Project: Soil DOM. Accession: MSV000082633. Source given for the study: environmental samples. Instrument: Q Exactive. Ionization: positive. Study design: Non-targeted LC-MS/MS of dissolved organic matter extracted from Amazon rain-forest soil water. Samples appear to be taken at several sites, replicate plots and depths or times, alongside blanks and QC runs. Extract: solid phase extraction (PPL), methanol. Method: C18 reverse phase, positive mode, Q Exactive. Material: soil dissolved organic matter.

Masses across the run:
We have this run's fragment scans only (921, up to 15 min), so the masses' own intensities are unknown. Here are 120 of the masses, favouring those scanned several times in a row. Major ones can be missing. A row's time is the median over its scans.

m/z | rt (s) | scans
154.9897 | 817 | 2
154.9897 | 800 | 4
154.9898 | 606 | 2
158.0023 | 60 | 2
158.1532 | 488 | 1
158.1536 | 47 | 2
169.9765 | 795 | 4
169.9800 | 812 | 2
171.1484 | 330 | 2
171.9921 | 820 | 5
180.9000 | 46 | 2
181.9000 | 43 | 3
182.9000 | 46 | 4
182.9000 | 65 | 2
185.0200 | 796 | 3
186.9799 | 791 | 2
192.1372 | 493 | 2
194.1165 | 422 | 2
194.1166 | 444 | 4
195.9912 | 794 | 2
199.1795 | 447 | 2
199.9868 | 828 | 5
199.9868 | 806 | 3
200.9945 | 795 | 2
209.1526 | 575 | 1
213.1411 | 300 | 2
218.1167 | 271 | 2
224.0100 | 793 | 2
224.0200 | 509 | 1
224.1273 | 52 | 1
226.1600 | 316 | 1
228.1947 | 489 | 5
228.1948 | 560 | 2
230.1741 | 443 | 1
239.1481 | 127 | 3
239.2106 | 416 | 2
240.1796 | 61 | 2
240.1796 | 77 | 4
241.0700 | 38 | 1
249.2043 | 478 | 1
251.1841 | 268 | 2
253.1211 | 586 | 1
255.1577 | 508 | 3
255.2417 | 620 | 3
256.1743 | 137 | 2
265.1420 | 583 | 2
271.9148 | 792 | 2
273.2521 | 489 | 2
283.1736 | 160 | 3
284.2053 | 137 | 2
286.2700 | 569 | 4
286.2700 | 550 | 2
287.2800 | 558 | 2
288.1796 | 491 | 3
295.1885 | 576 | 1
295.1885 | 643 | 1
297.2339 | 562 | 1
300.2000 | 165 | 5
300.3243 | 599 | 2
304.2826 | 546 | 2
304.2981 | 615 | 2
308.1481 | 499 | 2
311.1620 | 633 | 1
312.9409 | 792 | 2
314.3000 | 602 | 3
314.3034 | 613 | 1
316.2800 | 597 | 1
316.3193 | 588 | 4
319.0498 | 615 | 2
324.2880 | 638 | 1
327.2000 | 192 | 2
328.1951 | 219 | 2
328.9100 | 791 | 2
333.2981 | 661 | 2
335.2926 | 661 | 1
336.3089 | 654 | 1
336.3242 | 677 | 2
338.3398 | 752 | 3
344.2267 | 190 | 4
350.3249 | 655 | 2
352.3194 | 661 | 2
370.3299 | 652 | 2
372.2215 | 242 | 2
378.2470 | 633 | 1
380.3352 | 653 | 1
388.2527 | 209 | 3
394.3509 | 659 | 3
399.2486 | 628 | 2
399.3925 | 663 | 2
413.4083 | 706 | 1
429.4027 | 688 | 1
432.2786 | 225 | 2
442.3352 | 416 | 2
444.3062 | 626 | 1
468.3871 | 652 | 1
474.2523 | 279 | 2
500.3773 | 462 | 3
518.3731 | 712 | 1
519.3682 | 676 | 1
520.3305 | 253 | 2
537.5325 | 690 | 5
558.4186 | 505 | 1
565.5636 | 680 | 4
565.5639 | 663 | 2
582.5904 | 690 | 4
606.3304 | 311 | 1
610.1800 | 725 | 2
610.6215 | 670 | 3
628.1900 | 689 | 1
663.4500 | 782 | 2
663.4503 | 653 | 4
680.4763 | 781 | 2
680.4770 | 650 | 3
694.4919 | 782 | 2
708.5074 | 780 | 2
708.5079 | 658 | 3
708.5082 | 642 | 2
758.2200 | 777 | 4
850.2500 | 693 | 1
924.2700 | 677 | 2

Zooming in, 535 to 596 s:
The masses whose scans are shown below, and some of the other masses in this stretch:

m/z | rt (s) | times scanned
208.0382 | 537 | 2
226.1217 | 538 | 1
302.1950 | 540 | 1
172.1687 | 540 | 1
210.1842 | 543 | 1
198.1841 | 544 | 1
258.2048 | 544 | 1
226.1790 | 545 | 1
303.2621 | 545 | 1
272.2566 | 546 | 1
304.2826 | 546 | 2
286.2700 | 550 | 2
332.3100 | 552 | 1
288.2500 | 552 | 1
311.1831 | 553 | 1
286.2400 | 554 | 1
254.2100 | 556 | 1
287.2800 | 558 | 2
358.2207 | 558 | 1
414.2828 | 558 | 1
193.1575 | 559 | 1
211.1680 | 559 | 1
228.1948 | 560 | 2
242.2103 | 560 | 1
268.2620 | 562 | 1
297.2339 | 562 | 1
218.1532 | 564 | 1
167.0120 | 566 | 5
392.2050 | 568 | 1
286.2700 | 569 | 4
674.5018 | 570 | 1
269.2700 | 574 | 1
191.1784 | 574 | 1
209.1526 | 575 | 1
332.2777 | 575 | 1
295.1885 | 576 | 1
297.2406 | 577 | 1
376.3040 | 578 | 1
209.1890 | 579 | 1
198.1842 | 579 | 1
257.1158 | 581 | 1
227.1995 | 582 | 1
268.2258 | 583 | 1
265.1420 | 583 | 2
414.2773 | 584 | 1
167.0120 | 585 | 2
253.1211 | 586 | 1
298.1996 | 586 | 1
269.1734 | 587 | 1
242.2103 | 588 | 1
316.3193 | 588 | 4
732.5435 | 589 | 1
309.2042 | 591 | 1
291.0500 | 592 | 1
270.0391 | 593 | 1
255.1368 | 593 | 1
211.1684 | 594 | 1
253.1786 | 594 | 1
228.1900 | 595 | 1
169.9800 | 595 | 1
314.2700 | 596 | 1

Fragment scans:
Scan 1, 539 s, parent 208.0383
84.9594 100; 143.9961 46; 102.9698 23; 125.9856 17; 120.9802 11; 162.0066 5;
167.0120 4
Reads as calcium adduct ion (CaC7H10N3O2+).

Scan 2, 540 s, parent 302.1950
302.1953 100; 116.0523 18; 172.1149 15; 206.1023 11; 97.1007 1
Ion formula probably C15H28NO5+. This scan alone may not settle the call.

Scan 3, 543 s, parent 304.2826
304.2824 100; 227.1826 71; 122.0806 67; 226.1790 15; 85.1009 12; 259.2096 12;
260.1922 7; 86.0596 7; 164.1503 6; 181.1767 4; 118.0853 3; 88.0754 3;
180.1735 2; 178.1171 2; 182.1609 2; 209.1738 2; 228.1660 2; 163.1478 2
The ion is C17H38NO3+. This scan alone may not settle the call.

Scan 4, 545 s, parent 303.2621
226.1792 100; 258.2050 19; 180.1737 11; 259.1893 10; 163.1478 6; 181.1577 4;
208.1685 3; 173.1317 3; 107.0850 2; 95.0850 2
Ion formula probably C16H35N2O3+.
Peaks:
- 258.2050: C14H28NO3+ (loss of C2H7N)
- 226.1792: C13H24NO2+
- 163.1478: C12H19+

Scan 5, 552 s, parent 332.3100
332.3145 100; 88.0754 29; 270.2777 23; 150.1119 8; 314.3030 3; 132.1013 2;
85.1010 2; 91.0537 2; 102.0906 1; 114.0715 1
Low-mass fragments fit 132.1013 C6H14NO2+, 91.0537 C7H7+, 88.0754 C4H10NO+, 85.1010 C6H13+.

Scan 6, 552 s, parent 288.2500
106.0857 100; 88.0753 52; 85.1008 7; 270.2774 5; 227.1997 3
Low-mass fragments fit 88.0753 C4H10NO+, 85.1008 C6H13+.

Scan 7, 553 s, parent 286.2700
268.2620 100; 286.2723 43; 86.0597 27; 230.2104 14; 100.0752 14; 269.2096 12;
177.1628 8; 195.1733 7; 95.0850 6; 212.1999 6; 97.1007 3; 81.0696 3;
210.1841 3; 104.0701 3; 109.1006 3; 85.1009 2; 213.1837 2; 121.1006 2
Ion formula probably C17H36NO2+.
Peaks:
- 286.2723: C17H36NO2+ (precursor)
- 268.2620: C17H34NO+ (loss of H2O)
- 230.2104: C13H28NO2+ (loss of C4H8)
- 212.1999: C13H26NO+ (loss of C4H10O)
- 100.0752: C5H10NO+
- 95.0850: C7H11+
- 86.0597: C4H8NO+

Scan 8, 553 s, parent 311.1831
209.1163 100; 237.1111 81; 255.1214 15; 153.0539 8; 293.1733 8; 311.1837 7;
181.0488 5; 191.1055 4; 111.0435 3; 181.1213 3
Likely formula C17H26O5 ([M+H]+, ion C17H27O5+).
Peaks:
- 311.1837: C17H27O5+ (precursor)
- 293.1733: C17H25O4+ (loss of H2O)
- 255.1214: C13H19O5+ (loss of C4H8)
- 237.1111: C13H17O4+ (loss of C4H10O)
- 209.1163: C12H17O3+
- 181.0488: C9H9O4+
- 153.0539: C8H9O3+

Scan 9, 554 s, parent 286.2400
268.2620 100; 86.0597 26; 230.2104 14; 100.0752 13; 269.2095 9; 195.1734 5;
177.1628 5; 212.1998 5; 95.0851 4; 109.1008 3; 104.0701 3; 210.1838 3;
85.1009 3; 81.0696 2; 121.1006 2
Low-mass fragments fit 86.0597 C4H8NO+.

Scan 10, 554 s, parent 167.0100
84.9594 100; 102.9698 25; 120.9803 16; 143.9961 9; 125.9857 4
Reads as calcium adduct ion (CaC3H8N2O2Na+).

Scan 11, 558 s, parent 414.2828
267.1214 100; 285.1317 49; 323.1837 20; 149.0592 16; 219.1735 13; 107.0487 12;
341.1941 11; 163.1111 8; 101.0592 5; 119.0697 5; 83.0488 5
The ion is C22H40NO6+. Some main peaks are unassigned, so the spectrum may be mixed.

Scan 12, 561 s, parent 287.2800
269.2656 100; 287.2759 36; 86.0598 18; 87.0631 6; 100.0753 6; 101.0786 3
Low-mass fragments fit 100.0753 C5H10NO+, 86.0598 C4H8NO+.

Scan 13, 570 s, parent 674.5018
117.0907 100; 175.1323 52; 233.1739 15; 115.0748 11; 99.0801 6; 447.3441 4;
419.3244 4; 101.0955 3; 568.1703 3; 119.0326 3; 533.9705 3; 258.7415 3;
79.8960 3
Likely PPG (11), CC(O)COC(C)COC(C)COC(C)COC(C)COC(C)COC(C)COC(C)COC(C)COC(C)COC(C)CO (C33H68O12, [M+NH4]+). Class: Organooxygen compounds.
Peaks:
- 233.1739: C12H25O4+
- 175.1323: C9H19O3+
- 117.0907: C6H13O2+
- 115.0748: C6H11O2+
- 99.0801: C6H11O+
Chance of each structure for C33H68O12 [M+NH4]+:
- PPG (11), CC(O)COC(C)COC(C)COC(C)COC(C)COC(C)COC(C)COC(C)COC(C)COC(C)COC(C)CO (0.70)
- something else (0.30)

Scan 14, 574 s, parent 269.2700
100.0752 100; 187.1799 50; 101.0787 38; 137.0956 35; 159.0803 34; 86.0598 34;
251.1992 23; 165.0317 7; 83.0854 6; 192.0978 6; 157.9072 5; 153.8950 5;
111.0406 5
Unknown.

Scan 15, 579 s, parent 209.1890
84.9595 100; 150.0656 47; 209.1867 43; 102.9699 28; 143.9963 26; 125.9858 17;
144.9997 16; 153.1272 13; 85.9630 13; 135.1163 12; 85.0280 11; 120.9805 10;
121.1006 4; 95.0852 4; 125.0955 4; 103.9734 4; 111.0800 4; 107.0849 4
Ion formula probably C14H25O+. Some main peaks are unassigned, so the spectrum may be mixed.

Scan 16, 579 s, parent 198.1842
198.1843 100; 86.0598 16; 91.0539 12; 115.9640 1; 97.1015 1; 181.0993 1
A weak lead: FA 11:1 amide of methylamine, C12H23NO, [M+H]+.
Peaks:
- 198.1843: C12H24NO+ (precursor)
- 91.0539: C7H7+
- 86.0598: C4H8NO+

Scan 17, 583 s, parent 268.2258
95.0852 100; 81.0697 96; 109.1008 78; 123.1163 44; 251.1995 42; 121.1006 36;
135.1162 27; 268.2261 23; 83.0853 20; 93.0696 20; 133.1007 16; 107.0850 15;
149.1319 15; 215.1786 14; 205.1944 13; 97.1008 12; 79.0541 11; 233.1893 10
The ion is C16H30NO2+.
Peaks:
- 268.2261: C16H30NO2+ (precursor)
- 251.1995: C16H27O2+ (loss of NH3)
- 233.1893: C16H25O+ (loss of H2O + NH3)
- 215.1786: C16H23+ (loss of 2 H2O + NH3)
- 205.1944: C15H25+ (loss of CH5NO2)
- 149.1319: C11H17+
- 135.1162: C10H15+
- 133.1007: C10H13+
- 123.1163: C9H15+
- 121.1006: C9H13+
- 109.1008: C8H13+
- 107.0850: C8H11+
- 97.1008: C7H13+
- 95.0852: C7H11+
- 93.0696: C7H9+
- 83.0853: C6H11+
- 81.0697: C6H9+
- 79.0541: C6H7+

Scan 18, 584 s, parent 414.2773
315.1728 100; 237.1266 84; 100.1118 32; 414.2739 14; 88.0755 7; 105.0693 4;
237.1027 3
Likely formula C29H35NO ([M+H]+, ion C29H36NO+).
Peaks:
- 414.2739: C29H36NO+ (precursor)
- 315.1728: C23H23O+ (loss of C6H13N)
- 237.1266: C17H17O+
- 100.1118: C6H14N+
- 88.0755: C4H10NO+

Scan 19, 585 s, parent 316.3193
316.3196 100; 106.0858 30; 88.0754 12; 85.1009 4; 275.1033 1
The ion is C19H42NO2+.
Peaks:
- 316.3196: C19H42NO2+ (precursor)
- 85.1009: C6H13+

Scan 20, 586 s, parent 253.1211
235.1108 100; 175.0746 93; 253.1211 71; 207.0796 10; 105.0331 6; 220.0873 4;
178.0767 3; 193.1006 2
The ion is C17H17O2+.
Peaks:
- 253.1211: C17H17O2+ (precursor)
- 235.1108: C17H15O+ (loss of H2O)
- 207.0796: C15H11O+ (loss of C2H6O)
- 175.0746: C11H11O2+ (loss of C6H6)
- 105.0331: C7H5O+

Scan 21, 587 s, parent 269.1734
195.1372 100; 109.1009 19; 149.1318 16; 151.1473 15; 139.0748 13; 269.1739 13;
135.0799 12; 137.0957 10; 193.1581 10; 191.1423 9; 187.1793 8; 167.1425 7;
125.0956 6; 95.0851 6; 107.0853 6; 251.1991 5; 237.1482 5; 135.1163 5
The ion is C15H25O4+.
Peaks:
- 269.1739: C15H25O4+ (precursor)
- 237.1482: C14H21O3+ (loss of CH4O)
- 195.1372: C12H19O2+ (loss of C3H6O2)
- 193.1581: C13H21O+ (loss of C2H4O3)
- 191.1423: C13H19O+ (loss of C2H6O3)
- 167.1425: C11H19O+
- 151.1473: C11H19+
- 149.1318: C11H17+
- 139.0748: C8H11O2+
- 137.0957: C9H13O+
- 135.1163: C10H15+
- 135.0799: C9H11O+
- 125.0956: C8H13O+
- 109.1009: C8H13+
- 107.0853: C8H11+
- 95.0851: C7H11+

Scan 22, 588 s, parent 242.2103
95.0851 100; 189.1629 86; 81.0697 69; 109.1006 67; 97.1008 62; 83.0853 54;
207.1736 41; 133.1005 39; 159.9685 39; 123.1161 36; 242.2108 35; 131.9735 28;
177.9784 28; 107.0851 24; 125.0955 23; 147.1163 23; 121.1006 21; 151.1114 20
The ion is C14H28NO2+.
Peaks:
- 242.2108: C14H28NO2+ (precursor)
- 207.1736: C14H23O+ (loss of H2O + NH3)
- 189.1629: C14H21+ (loss of 2 H2O + NH3)
- 147.1163: C11H15+
- 133.1005: C10H13+
- 125.0955: C8H13O+
- 123.1161: C9H15+
- 121.1006: C9H13+
- 109.1006: C8H13+
- 107.0851: C8H11+
- 97.1008: C7H13+
- 95.0851: C7H11+
- 83.0853: C6H11+
- 81.0697: C6H9+

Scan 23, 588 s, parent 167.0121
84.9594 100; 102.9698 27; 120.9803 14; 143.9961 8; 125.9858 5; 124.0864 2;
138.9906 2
Likely inorganic or metal-containing ion.

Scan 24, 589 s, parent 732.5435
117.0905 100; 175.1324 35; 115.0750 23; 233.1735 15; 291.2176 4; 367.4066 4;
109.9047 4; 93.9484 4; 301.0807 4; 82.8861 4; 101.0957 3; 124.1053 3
Likely PPG (12), CC(O)COC(C)COC(C)COC(C)COC(C)COC(C)COC(C)COC(C)COC(C)COC(C)COC(C)COC(C)CO (C36H74O13, [M+NH4]+). Class: Organooxygen compounds.
Peaks:
- 233.1735: C12H25O4+
- 175.1324: C9H19O3+
- 117.0905: C6H13O2+
- 115.0750: C6H11O2+
Chance of each structure for C36H74O13 [M+NH4]+:
- PPG (12), CC(O)COC(C)COC(C)COC(C)COC(C)COC(C)COC(C)COC(C)COC(C)COC(C)COC(C)COC(C)CO (0.88)
- something else (0.12)

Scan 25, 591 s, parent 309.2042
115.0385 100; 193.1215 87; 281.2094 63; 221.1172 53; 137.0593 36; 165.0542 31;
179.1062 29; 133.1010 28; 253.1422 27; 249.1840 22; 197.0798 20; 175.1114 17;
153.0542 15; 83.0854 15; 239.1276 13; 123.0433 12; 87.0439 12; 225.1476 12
The ion is C18H29O4+.
Peaks:
- 281.2094: C17H29O3+ (loss of CO)
- 253.1422: C14H21O4+ (loss of C4H8)
- 249.1840: C16H25O2+ (loss of C2H4O2)
- 239.1276: C13H19O4+ (loss of C5H10)
- 225.1476: C13H21O3+ (loss of C5H8O)
- 221.1172: C13H17O3+ (loss of C5H12O)
- 197.0798: C10H13O4+
- 193.1215: C12H17O2+
- 179.1062: C11H15O2+
- 175.1114: C12H15O+
- 165.0542: C9H9O3+
- 153.0542: C8H9O3+
- 137.0593: C8H9O2+
- 133.1010: C10H13+
- 123.0433: C7H7O2+
- 115.0385: C5H7O3+
- 87.0439: C4H7O2+
- 83.0854: C6H11+

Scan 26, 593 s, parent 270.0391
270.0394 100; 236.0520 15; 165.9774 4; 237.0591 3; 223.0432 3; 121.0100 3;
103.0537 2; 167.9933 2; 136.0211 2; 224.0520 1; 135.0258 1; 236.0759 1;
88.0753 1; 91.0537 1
Likely formula C15H11NS2 ([M+H]+, ion C15H12NS2+). Class: Benzothiazoles.
Peaks:
- 270.0394: C15H12NS2+ (precursor)
- 237.0591: C15H11NS+•
- 236.0520: C15H10NS+ (loss of H2S)
- 224.0520: C14H10NS+ (loss of CH2S)
- 223.0432: C14H9NS+•
- 167.9933: C7H6NS2+
- 165.9774: C7H4NS2+
- 136.0211: C7H6NS+
- 135.0258: C8H7S+
- 121.0100: C7H5S+
- 103.0537: C8H7+
- 91.0537: C7H7+

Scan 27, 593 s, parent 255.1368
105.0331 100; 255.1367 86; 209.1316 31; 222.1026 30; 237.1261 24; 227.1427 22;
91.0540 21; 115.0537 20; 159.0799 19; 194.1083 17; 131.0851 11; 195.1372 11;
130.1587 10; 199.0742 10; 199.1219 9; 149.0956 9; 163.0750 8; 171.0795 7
The ion is C17H19O2+.
Peaks:
- 255.1367: C17H19O2+ (precursor)
- 237.1261: C17H17O+ (loss of H2O)
- 227.1427: C16H19O+ (loss of CO)
- 222.1026: C16H14O+•
- 209.1316: C16H17+ (loss of CH2O2)
- 199.0742: C13H11O2+ (loss of C4H8)
- 194.1083: C15H14+•
- 171.0795: C12H11O+ (loss of C5H8O)
- 163.0750: C10H11O2+ (loss of C7H8)
- 159.0799: C11H11O+ (loss of C6H8O)
- 149.0956: C10H13O+
- 131.0851: C10H11+
- 115.0537: C9H7+
- 105.0331: C7H5O+
- 91.0540: C7H7+

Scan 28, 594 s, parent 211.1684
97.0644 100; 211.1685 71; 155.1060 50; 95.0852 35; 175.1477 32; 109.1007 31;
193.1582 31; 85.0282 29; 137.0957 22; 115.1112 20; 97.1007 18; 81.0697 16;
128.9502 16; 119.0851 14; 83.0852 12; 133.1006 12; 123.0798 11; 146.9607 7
Likely formula C13H22O2 ([M+H]+, ion C13H23O2+).
Peaks:
- 211.1685: C13H23O2+ (precursor)
- 193.1582: C13H21O+ (loss of H2O)
- 175.1477: C13H19+ (loss of 2 H2O)
- 155.1060: C9H15O2+ (loss of C4H8)
- 137.0957: C9H13O+ (loss of C4H10O)
- 133.1006: C10H13+
- 123.0798: C8H11O+ (loss of C5H12O)
- 115.1112: C7H15O+ (loss of C6H8O)
- 109.1007: C8H13+
- 97.1007: C7H13+
- 97.0644: C6H9O+
- 95.0852: C7H11+
- 85.0282: C4H5O2+
- 83.0852: C6H11+
- 81.0697: C6H9+
Chance of each structure for C13H22O2 [M+H]+:
- 2-heptyl-6-methyl-2,3-dihydropyran-4-one, CCCCCCCC1CC(=O)C=C(C)O1 (0.22)
- Cepanone, CCCCCCCCC1OC(C)=CC1=O (0.16)
- something else (0.62)

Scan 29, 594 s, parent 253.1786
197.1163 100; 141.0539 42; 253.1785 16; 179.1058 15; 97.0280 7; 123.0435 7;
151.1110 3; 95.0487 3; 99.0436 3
Likely formula C15H24O3 ([M+H]+, ion C15H25O3+).
Peaks:
- 253.1785: C15H25O3+ (precursor)
- 197.1163: C11H17O3+ (loss of C4H8)
- 179.1058: C11H15O2+ (loss of C4H10O)
- 141.0539: C7H9O3+
- 123.0435: C7H7O2+
- 97.0280: C5H5O2+
Chance of each structure for C15H24O3 [M+H]+:
- 5,7-ditert-butyl-8-oxabicyclo[3.2.1]octane-3,6-dione, CC(C)(C)C1C(=O)C2(C(C)(C)C)CC(=O)CC1O2 (0.09)
- CC(C)(C)CC(=O)C=CC=CC(=O)OC(C)(C)C (in silico) (0.04)
- something else (0.87)

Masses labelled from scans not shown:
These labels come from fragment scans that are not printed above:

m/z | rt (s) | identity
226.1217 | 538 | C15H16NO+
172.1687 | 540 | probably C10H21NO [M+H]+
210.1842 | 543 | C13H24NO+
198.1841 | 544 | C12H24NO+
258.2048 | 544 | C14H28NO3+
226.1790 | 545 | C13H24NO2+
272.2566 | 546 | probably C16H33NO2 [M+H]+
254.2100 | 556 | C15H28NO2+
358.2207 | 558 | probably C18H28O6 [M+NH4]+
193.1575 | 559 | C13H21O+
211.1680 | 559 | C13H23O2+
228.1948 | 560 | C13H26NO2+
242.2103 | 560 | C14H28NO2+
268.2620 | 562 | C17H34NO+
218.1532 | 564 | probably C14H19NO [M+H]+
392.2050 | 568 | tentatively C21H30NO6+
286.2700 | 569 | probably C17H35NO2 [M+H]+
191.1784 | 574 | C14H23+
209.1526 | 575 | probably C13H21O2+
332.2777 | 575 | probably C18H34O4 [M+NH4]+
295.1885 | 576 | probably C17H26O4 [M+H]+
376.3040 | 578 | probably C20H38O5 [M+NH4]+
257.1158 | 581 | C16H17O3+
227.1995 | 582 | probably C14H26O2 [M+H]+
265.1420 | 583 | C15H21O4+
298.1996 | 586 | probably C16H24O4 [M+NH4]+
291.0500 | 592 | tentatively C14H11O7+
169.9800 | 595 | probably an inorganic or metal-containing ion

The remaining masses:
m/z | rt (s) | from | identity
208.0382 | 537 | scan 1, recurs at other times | probably a calcium adduct ion (perhaps background, or a peak's tail)
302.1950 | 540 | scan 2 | tentatively C15H28NO5+
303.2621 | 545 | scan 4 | tentatively C16H35N2O3+
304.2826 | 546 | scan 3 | probably C17H38NO3+
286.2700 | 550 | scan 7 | tentatively C17H36NO2+
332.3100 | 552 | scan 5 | unknown
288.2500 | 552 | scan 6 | unknown
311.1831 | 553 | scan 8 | probably C17H26O5 [M+H]+
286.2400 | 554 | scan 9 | unknown
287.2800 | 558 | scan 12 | unknown
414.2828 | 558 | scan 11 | probably C22H40NO6+ (the spectrum may be mixed)
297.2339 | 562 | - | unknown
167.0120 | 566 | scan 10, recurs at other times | probably a calcium adduct ion (perhaps background, or a peak's tail)
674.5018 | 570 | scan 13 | likely PPG (11), C33H68O12 [M+NH4]+, usually a lab contaminant
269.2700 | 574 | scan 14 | unknown
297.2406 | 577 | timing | probably [M+H-H2O]+ of the molecule that gives 332.2777 (C18H34O4)
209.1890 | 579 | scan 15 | tentatively C14H25O+ (the spectrum may be mixed)
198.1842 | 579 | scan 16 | tentatively FA 11:1 amide of methylamine, C12H23NO [M+H]+
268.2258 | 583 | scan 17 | C16H30NO2+
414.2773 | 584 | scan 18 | probably C29H35NO [M+H]+
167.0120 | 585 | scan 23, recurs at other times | probably an inorganic or metal-containing ion (perhaps background, or a peak's tail)
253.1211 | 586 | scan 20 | C17H17O2+
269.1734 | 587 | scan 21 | C15H25O4+
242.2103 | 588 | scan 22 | C14H28NO2+
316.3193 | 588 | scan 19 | C19H42NO2+
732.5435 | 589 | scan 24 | likely PPG (12), C36H74O13 [M+NH4]+, usually a lab contaminant
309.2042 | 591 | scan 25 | C18H29O4+
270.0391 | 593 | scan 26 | probably C15H11NS2 [M+H]+
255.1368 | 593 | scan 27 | C17H19O2+
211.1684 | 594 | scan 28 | probably C13H22O2 [M+H]+
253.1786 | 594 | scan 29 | probably C15H24O3 [M+H]+
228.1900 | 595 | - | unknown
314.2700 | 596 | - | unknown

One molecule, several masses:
- At 575 s, 2 masses probably come from one molecule, C18H34O4: 332.2777 [M+NH4]+ and 297.2406 [M+H-H2O]+.